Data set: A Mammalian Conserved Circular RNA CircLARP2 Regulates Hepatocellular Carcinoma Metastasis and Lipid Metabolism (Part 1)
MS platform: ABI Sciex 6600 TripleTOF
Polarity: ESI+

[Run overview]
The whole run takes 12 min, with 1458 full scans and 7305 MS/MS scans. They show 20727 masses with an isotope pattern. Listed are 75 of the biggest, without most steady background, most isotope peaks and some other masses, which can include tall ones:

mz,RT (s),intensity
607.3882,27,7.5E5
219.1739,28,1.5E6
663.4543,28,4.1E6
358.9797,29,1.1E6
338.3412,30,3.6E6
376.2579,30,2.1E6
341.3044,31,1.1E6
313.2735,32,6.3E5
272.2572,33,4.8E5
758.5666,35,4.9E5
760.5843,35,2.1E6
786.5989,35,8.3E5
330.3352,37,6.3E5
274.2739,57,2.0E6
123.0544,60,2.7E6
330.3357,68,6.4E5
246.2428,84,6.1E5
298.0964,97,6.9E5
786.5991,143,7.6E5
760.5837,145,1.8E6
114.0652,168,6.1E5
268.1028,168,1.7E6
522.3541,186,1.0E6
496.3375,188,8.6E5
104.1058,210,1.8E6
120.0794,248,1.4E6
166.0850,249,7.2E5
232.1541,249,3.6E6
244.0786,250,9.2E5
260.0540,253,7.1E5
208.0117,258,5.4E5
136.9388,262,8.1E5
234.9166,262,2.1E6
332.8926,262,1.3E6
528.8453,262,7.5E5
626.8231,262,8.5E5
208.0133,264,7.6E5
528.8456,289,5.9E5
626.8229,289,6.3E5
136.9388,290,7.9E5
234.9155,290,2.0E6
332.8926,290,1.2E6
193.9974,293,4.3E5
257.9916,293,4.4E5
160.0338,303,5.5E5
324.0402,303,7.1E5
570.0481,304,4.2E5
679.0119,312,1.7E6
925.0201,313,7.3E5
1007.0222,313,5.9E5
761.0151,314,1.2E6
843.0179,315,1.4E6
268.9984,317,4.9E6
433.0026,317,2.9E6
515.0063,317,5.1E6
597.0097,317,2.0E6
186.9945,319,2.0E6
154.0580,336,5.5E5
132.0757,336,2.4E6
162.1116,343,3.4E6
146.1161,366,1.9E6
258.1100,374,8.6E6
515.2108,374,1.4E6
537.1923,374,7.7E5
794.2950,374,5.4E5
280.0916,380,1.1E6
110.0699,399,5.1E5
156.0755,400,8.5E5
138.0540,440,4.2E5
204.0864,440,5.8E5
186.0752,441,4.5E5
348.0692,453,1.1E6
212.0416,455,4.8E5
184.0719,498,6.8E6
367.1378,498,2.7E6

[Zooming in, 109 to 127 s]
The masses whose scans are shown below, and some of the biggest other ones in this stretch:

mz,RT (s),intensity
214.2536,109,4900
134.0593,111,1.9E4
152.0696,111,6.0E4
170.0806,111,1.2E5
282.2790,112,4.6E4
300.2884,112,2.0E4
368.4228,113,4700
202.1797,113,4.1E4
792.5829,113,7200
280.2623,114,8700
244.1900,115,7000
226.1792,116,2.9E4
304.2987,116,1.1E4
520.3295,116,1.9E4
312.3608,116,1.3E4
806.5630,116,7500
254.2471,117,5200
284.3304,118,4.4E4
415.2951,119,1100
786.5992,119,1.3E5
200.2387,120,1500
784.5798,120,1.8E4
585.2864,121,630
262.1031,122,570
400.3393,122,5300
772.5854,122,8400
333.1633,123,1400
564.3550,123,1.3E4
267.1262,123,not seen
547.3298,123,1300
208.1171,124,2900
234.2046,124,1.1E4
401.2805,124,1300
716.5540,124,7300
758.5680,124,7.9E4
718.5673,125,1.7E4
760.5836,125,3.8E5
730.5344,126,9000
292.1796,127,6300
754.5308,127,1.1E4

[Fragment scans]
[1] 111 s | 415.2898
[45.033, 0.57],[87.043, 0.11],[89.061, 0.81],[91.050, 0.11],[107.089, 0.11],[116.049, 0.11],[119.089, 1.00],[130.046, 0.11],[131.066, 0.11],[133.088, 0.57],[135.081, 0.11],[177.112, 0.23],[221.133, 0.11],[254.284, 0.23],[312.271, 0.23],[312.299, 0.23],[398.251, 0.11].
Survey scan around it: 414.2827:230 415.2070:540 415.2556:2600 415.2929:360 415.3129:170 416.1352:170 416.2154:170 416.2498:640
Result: Low-mass fragments fit 116.049 C8H6N+, 87.043 C4H7O2+, 45.033 C2H5O+. The spectrum may be mixed.

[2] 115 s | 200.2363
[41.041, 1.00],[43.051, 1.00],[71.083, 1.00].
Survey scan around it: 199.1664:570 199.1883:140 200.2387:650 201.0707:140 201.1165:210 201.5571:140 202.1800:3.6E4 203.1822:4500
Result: Best ion formula, uncertain: C13H30N+. Some main peaks are unassigned, so the spectrum may be mixed.

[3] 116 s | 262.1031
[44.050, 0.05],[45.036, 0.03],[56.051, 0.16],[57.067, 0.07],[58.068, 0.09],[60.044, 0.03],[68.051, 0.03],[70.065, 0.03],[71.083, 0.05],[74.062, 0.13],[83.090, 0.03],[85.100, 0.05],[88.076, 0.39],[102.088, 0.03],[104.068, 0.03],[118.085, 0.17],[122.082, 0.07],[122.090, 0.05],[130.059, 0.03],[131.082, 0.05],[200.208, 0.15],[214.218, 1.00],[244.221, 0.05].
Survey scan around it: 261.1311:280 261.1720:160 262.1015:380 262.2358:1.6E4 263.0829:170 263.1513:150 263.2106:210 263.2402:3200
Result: Low-mass fragments fit 118.085 C5H12NO2+, 88.076 C4H10NO+, 85.100 C6H13+, 44.050 C2H6N+. The spectrum may be mixed.

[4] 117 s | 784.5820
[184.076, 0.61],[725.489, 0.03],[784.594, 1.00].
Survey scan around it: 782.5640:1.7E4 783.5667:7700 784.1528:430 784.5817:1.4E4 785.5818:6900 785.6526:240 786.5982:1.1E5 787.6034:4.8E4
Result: Ion C44H83NO8P+, likely [M+H]+ of C44H82NO8P; structure open.
Fragment ions: 184.076: C12H10NO+

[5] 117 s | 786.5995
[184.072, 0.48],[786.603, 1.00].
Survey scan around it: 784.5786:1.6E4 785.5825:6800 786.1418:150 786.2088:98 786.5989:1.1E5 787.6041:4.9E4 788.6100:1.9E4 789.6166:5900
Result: Composition C44H85NO8P+; not identified further. Likely class: Glycerophospholipids.
Fragment ions: 786.603: C44H85NO8P+ precursor | 184.072: C5H15NO4P+

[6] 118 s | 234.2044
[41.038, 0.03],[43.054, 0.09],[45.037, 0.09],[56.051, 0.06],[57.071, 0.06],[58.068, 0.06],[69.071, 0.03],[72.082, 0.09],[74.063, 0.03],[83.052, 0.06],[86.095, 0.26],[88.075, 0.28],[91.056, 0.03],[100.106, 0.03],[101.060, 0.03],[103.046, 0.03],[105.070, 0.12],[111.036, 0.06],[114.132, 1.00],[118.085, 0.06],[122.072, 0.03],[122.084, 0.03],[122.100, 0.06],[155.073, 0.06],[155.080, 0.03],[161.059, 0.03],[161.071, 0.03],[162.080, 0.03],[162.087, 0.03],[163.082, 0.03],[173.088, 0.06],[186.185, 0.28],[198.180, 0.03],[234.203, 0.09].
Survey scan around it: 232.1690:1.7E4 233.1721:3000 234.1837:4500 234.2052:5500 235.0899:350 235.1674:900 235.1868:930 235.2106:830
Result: Best ion formula, uncertain: C12H28NO3+. The call may need more than this one scan. Some main peaks are unassigned, so the spectrum may be mixed.

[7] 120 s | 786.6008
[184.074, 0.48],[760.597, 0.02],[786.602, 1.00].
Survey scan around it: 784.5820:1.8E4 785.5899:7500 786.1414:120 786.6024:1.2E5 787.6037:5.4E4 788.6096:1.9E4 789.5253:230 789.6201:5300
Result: Composition C44H85NO8P+; not identified further. Likely class: Glycerophospholipids. This scan alone may not settle the call.

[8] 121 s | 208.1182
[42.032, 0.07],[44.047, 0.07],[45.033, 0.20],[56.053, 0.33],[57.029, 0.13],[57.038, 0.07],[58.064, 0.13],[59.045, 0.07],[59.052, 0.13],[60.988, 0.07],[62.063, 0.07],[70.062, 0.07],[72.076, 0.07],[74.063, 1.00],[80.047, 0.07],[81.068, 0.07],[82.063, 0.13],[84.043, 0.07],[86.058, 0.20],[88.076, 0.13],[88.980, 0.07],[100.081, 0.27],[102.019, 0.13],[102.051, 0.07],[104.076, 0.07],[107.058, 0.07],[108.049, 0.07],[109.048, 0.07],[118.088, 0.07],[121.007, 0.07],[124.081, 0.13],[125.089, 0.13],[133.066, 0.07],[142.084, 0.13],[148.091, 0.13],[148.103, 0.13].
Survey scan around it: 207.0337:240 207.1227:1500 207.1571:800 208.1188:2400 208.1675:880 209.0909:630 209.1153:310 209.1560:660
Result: Best ion formula, uncertain: C8H18NO5+. Some main peaks are unassigned, so the spectrum may be mixed.

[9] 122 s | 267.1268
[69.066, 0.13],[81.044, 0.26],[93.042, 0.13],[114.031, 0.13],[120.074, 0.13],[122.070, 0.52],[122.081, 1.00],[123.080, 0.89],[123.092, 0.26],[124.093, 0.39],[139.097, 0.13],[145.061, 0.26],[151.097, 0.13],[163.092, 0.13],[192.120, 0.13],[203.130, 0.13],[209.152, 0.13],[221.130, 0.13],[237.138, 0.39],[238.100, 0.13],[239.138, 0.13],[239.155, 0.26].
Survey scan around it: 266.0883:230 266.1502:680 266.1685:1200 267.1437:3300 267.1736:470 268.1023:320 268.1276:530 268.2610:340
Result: Low-mass fragments fit 123.092 C7H11N2+.

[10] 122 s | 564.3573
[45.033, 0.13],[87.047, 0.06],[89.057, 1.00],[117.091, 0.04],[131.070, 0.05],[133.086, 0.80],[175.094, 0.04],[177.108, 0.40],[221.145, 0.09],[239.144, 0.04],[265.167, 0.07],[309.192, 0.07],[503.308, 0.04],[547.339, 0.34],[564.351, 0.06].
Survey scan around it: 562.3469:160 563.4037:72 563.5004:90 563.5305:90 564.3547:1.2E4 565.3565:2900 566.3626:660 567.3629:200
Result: Composition C24H54NO13+; not identified further. This ion alone may not settle the call. Some main peaks are unassigned, so the spectrum may be mixed.

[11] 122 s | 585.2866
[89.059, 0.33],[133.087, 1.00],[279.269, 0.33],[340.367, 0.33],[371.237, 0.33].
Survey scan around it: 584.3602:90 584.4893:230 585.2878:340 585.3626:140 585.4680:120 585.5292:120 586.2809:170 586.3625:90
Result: Appears at about the same time as scan 10, and together they fit one molecule, C24H50O13, as [M+NH4]+ there and [M+K]+ here. The ion is then C24H50KO13+.
Fragment ions: 371.237: C22H36KO2+ | 279.269: C19H35O+ | 89.059: C4H9O2+

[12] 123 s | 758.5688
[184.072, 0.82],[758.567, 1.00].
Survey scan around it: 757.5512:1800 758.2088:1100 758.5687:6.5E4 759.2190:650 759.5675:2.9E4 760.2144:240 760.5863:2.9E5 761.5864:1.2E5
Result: Ion C42H81NO8P+, likely [M+H]+ of C42H80NO8P; structure open. Likely class: Glycerophospholipids.
Fragment ions: 758.567: C42H81NO8P+ precursor | 184.072: C5H15NO4P+

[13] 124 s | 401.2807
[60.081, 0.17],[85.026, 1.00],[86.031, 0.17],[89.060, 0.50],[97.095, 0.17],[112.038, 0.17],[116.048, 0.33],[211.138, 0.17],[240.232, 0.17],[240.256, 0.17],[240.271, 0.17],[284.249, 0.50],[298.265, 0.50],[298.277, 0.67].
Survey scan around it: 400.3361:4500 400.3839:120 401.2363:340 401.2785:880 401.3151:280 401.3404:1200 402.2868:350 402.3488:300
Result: Low-mass fragments fit 89.060 C4H9O2+, 60.081 C3H10N+. The spectrum may be mixed.

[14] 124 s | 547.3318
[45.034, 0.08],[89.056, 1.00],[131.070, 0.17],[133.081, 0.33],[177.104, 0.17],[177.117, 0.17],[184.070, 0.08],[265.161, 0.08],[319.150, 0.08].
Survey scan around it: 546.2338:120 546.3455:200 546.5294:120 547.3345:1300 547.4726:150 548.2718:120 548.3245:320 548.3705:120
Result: Appears at about the same time as scan 10, and together they fit one molecule, C24H50O13, as [M+NH4]+ there and [M+H]+ here. That would make the ion C24H51O13+.

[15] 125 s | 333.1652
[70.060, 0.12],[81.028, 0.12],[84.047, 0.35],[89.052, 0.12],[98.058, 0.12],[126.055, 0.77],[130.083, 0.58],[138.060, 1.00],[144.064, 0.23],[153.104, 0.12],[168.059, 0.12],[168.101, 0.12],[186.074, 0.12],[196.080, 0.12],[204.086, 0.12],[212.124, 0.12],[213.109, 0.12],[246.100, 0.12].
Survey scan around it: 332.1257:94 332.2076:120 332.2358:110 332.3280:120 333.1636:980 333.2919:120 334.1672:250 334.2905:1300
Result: Best ion formula, uncertain: C14H25N2O7+.

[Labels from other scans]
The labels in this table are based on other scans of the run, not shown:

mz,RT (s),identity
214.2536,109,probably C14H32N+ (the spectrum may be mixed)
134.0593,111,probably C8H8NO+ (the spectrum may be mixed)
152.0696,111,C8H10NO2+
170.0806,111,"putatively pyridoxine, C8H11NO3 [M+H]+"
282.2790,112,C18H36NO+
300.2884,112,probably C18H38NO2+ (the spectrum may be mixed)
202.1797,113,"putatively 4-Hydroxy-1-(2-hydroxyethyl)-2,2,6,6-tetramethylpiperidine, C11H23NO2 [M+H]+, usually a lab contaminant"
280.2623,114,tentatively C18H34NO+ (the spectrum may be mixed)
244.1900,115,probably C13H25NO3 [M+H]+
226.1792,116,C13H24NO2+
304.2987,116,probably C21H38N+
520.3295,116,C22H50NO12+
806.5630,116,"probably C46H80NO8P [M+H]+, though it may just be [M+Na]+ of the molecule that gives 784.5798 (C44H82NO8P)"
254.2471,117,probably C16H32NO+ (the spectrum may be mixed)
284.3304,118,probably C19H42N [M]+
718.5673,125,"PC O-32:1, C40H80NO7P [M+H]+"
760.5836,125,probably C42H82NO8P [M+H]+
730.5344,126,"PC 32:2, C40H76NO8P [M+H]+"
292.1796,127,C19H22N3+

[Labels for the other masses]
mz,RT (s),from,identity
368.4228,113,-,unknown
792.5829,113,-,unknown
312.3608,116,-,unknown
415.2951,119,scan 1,unknown
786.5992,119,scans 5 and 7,C44H85NO8P+
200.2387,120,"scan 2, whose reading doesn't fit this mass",unknown
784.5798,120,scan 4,probably C44H82NO8P [M+H]+
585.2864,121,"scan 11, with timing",probably [M+K]+ of the molecule that gives 564.3550 (C24H50O13)
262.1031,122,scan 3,unknown
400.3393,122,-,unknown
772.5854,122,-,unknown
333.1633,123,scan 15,tentatively C14H25N2O7+
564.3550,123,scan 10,"probably C24H54NO13+ (the spectrum may be mixed), which with 547.3298 and 585.2864 fits [M+NH4]+ of C24H50O13"
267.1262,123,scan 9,unknown
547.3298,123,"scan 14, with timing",probably [M+H]+ of the molecule that gives 564.3550 (C24H50O13)
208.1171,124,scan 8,tentatively C8H18NO5+ (the spectrum may be mixed)
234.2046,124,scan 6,tentatively C12H28NO3+ (the spectrum may be mixed)
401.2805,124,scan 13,unknown
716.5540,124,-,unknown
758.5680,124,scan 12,probably C42H80NO8P [M+H]+
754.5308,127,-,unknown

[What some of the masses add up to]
- At 123 s, 3 masses probably come from one molecule, C24H50O13: 564.3550 [M+NH4]+, 547.3298 [M+H]+ and 585.2864 [M+K]+.